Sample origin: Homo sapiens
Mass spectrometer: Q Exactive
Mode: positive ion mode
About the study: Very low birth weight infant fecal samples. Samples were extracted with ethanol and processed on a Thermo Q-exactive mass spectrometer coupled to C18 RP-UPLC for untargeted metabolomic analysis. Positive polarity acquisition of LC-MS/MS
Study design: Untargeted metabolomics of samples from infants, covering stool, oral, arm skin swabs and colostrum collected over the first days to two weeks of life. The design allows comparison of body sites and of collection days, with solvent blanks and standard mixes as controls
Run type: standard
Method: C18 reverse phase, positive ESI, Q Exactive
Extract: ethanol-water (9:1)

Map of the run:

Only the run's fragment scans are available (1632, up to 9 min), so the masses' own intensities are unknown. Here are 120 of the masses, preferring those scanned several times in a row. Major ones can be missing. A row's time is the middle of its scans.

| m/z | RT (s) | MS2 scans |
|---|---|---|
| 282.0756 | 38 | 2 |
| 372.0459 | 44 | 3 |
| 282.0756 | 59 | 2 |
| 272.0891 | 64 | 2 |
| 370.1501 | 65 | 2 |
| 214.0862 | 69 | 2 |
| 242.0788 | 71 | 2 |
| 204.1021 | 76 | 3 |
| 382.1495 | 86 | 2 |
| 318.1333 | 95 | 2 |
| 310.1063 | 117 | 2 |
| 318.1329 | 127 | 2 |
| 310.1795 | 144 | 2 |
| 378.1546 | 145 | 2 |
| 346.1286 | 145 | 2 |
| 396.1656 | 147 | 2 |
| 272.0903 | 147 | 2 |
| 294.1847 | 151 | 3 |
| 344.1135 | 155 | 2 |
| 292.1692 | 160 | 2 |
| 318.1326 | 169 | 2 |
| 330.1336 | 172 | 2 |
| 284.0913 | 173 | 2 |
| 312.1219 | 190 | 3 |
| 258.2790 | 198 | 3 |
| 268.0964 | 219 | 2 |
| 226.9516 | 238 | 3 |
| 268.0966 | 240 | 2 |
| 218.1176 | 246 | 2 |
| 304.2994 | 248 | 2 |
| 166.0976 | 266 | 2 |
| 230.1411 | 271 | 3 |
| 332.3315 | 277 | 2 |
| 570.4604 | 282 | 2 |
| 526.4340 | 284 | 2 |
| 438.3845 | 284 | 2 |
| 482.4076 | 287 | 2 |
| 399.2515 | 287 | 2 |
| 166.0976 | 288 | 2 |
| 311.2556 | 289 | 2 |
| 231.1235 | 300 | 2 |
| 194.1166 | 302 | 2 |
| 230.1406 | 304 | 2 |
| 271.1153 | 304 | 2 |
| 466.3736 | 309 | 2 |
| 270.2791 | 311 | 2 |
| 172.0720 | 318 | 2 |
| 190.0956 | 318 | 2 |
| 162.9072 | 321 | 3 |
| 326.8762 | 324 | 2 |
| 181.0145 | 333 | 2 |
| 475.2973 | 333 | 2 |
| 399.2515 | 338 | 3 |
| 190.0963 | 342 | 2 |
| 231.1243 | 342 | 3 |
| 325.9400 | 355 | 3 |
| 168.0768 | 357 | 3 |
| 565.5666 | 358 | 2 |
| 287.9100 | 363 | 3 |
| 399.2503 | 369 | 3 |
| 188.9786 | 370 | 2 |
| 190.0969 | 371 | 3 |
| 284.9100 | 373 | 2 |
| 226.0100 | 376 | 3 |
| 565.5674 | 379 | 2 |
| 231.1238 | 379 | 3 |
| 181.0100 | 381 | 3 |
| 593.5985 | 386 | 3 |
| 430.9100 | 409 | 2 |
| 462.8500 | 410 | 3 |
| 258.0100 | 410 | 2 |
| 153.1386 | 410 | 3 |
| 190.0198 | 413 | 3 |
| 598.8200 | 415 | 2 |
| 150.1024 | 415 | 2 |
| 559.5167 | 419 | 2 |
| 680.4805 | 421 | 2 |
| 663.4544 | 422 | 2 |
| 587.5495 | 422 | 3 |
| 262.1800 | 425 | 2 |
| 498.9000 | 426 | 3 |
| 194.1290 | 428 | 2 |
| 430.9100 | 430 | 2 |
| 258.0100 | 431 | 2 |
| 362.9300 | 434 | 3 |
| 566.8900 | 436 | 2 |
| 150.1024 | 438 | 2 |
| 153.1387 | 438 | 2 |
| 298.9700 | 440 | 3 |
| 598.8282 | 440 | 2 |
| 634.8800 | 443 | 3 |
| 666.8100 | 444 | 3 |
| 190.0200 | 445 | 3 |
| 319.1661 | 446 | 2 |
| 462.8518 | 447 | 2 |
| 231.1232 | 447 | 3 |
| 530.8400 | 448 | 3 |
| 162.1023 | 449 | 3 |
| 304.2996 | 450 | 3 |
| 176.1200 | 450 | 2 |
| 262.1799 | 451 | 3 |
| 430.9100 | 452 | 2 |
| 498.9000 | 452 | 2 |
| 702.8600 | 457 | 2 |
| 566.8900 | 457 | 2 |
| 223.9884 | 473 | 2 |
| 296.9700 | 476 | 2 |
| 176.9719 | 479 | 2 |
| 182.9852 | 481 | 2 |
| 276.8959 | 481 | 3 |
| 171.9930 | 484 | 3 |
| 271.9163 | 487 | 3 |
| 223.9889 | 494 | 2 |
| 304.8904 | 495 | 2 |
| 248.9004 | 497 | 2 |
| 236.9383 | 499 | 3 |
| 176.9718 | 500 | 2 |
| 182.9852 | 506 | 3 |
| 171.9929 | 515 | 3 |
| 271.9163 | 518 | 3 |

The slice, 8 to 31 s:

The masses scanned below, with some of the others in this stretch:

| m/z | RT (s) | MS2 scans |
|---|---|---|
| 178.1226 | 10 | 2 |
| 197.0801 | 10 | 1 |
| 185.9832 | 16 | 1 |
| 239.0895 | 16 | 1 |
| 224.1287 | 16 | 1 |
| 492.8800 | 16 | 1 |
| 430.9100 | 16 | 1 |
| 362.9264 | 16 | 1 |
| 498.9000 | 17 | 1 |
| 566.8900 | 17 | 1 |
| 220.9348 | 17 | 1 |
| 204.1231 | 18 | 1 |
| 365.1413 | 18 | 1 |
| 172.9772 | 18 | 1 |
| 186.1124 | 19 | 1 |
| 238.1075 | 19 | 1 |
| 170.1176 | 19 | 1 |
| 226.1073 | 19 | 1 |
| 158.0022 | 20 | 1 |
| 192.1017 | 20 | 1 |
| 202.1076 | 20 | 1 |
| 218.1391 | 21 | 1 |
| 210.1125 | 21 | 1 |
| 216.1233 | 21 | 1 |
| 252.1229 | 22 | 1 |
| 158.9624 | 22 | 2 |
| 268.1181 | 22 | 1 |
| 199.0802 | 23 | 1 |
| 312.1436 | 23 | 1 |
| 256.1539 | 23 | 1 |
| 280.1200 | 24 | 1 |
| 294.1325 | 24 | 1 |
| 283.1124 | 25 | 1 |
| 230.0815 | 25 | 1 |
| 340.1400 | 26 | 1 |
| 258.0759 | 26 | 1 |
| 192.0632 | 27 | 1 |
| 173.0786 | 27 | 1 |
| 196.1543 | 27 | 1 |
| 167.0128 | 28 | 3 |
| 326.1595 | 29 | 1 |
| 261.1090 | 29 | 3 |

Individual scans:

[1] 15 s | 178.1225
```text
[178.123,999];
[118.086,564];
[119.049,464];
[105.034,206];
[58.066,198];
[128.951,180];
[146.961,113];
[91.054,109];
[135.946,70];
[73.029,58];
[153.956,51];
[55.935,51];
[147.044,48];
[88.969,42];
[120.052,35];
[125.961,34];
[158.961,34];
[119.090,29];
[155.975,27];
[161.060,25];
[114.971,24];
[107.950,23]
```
Ion C11H16NO+, likely [M]+ of C11H16NO; structure open.

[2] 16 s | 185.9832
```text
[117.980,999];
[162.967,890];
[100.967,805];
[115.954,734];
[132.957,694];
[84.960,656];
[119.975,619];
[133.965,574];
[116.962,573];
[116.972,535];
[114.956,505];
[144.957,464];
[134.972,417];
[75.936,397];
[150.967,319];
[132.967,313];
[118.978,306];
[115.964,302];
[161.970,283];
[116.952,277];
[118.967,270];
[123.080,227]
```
Reads as inorganic or metal-containing ion.

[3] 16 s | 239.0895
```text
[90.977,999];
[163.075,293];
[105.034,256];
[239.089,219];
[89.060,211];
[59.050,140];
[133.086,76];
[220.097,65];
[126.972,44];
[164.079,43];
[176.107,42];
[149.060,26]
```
Small ions: 89.060 C4H9O2+, 59.050 C3H7O+. Possible markers: 89.060 (polyethylene glycol unit).

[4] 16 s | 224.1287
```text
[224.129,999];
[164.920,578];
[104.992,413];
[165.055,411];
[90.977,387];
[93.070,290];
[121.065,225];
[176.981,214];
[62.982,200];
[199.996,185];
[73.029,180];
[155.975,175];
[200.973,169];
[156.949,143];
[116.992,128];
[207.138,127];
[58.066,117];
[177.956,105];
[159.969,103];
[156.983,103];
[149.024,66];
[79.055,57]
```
Ion formula probably C12H18NO3+. Some main peaks are unassigned, so the spectrum may be mixed.

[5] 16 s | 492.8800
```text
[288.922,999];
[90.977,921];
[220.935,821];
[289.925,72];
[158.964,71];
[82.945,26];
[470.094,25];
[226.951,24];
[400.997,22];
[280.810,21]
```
Reads as inorganic or metal-containing ion.

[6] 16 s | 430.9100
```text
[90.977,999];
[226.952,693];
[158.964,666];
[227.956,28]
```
Reads as salt cluster ion.

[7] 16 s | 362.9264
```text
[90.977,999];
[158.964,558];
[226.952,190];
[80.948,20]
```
Reads as salt cluster ion.

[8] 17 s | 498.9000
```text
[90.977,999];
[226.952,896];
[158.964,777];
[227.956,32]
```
Reads as salt cluster ion.

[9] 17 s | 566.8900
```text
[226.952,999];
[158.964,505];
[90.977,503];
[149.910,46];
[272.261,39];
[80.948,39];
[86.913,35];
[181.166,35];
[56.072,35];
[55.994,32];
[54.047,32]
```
Reads as salt cluster ion.

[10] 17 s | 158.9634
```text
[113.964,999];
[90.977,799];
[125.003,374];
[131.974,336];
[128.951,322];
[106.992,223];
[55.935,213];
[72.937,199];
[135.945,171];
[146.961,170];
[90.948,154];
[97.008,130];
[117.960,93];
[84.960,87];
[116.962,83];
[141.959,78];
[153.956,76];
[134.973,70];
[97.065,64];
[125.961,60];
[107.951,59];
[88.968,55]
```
Reads as salt cluster ion.

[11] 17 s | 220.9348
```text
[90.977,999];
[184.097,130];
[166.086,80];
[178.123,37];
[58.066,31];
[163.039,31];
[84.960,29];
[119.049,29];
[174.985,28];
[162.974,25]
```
Reads as inorganic or metal-containing ion. This scan alone may not settle the call.

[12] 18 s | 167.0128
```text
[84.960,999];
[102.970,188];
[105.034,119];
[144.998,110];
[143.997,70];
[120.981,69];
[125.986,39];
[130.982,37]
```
Reads as inorganic or metal-containing ion.

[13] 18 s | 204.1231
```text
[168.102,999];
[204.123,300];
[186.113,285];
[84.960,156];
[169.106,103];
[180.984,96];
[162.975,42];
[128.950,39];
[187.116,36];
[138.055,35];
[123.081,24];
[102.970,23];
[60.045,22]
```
Ion formula probably C9H18NO4+. Possibly formed in the source.
Peaks:
  204.123 precursor
  186.113 C9H16NO3+ (H2O lost)
  168.102 C9H14NO2+ (2 H2O lost)

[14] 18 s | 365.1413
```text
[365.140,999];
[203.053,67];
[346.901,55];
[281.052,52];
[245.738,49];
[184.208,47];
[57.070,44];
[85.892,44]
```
Ion formula probably C13H26NaO10+. This ion alone may not settle the call.

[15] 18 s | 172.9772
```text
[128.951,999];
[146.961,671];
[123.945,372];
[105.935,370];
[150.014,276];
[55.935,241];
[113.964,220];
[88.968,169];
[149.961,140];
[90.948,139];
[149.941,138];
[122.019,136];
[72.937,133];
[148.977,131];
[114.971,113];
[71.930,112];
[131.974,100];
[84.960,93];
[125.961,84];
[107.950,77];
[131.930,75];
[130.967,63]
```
Reads as inorganic or metal-containing ion.

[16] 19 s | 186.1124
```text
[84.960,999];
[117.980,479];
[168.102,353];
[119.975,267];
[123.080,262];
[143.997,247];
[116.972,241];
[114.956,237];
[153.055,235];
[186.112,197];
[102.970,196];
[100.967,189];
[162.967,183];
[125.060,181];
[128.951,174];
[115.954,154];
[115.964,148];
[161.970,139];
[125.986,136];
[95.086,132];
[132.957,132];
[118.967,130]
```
Ion formula probably C9H16NO3+. Some main peaks are unassigned, so the spectrum may be mixed.

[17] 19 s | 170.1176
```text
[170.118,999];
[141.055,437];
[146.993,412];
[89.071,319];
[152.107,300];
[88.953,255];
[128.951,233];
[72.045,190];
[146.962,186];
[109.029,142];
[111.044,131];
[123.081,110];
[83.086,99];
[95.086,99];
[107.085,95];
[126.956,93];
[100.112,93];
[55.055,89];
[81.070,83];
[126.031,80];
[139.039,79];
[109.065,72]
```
Ion formula probably C9H16NO2+.

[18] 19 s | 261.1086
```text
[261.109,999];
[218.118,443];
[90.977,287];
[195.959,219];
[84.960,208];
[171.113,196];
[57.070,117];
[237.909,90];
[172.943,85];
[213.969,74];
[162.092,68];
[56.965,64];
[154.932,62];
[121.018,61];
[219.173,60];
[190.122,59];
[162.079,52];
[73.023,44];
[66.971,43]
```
Ion formula probably C13H18NaO4+. This ion alone may not settle the call.

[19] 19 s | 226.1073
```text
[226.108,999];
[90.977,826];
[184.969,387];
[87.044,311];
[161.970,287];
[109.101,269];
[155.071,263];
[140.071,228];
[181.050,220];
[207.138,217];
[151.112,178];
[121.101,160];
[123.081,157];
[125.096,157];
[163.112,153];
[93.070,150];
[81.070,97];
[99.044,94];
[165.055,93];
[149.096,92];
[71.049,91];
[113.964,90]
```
Ion C11H16NO4+, likely [M+H]+ of C11H15NO4; structure open. This scan alone may not settle the call.
Peaks:
  226.108 precursor
  181.050 C9H9O4+ (C2H7N lost)
  165.055 C9H9O3+ (C2H7NO lost)
  155.071 C8H11O3+ (C3H5NO lost)
  151.112 C10H15O+ (CHNO3 lost)
  149.096 C10H13O+ (CH3NO3 lost)
  140.071 C7H10NO2+ (C4H6O2 lost)
  125.096 C8H13O+
  123.081 C8H11O+
  121.101 C9H13+
  109.101 C8H13+
  99.044 C5H7O2+
  93.070 C7H9+
  87.044 C4H7O2+
  81.070 C6H9+
  71.049 C4H7O+

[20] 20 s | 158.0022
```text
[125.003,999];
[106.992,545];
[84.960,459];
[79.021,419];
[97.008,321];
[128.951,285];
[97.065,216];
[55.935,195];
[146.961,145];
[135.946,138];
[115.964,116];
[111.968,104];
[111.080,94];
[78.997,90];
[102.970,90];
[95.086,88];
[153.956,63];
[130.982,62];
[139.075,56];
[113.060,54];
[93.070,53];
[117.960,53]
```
No confident match or formula.

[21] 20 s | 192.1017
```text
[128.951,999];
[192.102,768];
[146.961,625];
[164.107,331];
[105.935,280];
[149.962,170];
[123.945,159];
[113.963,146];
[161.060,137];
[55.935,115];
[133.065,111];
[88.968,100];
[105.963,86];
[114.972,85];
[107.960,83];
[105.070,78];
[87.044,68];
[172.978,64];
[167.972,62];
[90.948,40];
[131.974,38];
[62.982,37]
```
The ion is C11H14NO2+. This ion alone may not settle the call. Some main peaks are unassigned, so the spectrum may be mixed.

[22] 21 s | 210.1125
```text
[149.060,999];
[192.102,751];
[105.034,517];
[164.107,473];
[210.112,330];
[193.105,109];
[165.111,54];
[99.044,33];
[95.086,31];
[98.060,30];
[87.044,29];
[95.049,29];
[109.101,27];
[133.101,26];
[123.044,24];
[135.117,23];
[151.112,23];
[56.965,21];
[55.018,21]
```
[M+H]+ of C11H15NO3; best candidate, uncertain: N,N-bis(2-hydroxyethyl)benzamide, O=C(c1ccccc1)N(CCO)CCO.
Peaks:
  210.112 precursor
  192.102 C11H14NO2+ (H2O lost)
  164.107 C10H14NO+ (CH2O2 lost)
  149.060 C9H9O2+ (C2H7NO lost)
  105.034 C7H5O+
Candidates for C11H15NO3 [M+H]+, with the chance of each:
  0.52 N,N-bis(2-hydroxyethyl)benzamide, O=C(c1ccccc1)N(CCO)CCO
  0.04 NCCOC(=O)CCc1ccccc1O
  0.44 something else

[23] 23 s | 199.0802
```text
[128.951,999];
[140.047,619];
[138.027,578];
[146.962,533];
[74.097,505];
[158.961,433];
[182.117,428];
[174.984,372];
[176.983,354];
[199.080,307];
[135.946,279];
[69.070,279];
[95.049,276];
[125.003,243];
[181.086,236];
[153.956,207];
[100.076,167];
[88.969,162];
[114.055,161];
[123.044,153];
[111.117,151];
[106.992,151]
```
Ion formula probably C5H12N4NaO3+. Some main peaks are unassigned, so the spectrum may be mixed.

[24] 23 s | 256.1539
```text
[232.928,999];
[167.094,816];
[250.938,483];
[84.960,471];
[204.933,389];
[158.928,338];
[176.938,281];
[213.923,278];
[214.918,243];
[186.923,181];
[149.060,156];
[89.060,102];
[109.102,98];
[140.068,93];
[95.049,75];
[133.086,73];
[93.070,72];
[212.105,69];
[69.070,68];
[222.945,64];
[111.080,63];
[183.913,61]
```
Ion formula probably C13H22NO4+. This ion alone may not settle the call. Some main peaks are unassigned, so the spectrum may be mixed.

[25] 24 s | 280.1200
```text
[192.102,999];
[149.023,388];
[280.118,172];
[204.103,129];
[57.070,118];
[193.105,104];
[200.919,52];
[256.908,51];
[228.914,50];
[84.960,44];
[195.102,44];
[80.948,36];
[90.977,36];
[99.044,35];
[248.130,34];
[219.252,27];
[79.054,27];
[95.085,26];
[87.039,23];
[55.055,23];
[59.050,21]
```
Ion C14H18NO5+, likely [M+H]+ of C14H17NO5; structure open.
Peaks:
  280.118 precursor
  204.103 C12H14NO2+ (C2H4O3 lost)
  195.102 C11H15O3+ (C3H3NO2 lost)
  192.102 C11H14NO2+ (C3H4O3 lost)
  149.023 C8H5O3+
  57.070 C4H9+

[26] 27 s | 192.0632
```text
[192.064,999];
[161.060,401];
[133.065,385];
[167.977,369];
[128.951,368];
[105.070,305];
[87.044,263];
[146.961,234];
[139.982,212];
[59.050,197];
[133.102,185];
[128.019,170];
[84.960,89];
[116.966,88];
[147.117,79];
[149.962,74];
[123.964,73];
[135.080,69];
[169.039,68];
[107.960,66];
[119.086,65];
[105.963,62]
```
The ion is C8H11NNaO3+. This ion alone may not settle the call.

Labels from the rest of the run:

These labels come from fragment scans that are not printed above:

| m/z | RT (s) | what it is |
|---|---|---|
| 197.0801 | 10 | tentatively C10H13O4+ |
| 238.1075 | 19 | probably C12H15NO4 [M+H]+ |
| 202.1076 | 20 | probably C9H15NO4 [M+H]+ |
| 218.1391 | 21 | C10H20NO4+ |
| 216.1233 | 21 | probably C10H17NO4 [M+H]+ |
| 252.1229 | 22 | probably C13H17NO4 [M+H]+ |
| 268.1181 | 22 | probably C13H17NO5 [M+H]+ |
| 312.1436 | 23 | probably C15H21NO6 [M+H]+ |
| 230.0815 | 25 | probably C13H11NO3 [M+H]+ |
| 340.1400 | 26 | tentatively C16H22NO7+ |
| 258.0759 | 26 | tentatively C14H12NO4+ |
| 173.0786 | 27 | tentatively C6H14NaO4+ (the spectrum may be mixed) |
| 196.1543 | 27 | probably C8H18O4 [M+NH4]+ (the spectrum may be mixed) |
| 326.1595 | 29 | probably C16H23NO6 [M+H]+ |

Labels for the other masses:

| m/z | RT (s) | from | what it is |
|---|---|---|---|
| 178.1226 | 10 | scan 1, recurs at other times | probably C11H16NO [M]+ (perhaps background, or a peak's tail) |
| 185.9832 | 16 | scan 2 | probably an inorganic or metal-containing ion |
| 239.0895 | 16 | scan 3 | unknown |
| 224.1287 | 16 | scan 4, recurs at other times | tentatively C12H18NO3+ (the spectrum may be mixed) (perhaps background, or a peak's tail) |
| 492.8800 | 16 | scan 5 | probably an inorganic or metal-containing ion |
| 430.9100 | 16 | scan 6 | probably a salt cluster ion |
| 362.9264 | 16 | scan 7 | probably a salt cluster ion |
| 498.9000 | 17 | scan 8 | probably a salt cluster ion |
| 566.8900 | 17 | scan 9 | probably a salt cluster ion |
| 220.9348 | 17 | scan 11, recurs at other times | probably an inorganic or metal-containing ion (perhaps background, or a peak's tail) |
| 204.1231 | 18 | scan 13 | tentatively C9H18NO4+ |
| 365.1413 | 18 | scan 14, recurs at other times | tentatively C13H26NaO10+ (perhaps background, or a peak's tail) |
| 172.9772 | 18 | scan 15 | probably an inorganic or metal-containing ion |
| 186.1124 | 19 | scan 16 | tentatively C9H16NO3+ (the spectrum may be mixed) |
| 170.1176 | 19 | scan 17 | tentatively C9H16NO2+ |
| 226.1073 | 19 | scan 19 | probably C11H15NO4 [M+H]+ |
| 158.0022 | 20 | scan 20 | unknown |
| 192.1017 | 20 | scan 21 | probably C11H14NO2+ (the spectrum may be mixed) |
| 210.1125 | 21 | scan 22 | tentatively N,N-bis(2-hydroxyethyl)benzamide, C11H15NO3 [M+H]+, usually a lab contaminant |
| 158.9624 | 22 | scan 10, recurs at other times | probably a salt cluster ion (perhaps background, or a peak's tail) |
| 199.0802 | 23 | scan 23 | tentatively C5H12N4NaO3+ (the spectrum may be mixed) |
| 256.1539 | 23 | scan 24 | tentatively C13H22NO4+ (the spectrum may be mixed) |
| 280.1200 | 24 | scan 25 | probably C14H17NO5 [M+H]+ |
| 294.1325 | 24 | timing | probably [M+H-H2O]+ of the molecule that gives 312.1436 (C15H21NO6) |
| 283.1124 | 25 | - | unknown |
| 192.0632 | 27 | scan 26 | probably C8H11NNaO3+ |
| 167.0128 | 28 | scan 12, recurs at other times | probably an inorganic or metal-containing ion (perhaps background, or a peak's tail) |
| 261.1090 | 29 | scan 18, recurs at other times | tentatively C13H18NaO4+ (perhaps background, or a peak's tail) |

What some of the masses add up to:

- At 23 s, 2 masses probably come from one molecule, C15H21NO6: 312.1436 [M+H]+ and 294.1325 [M+H-H2O]+.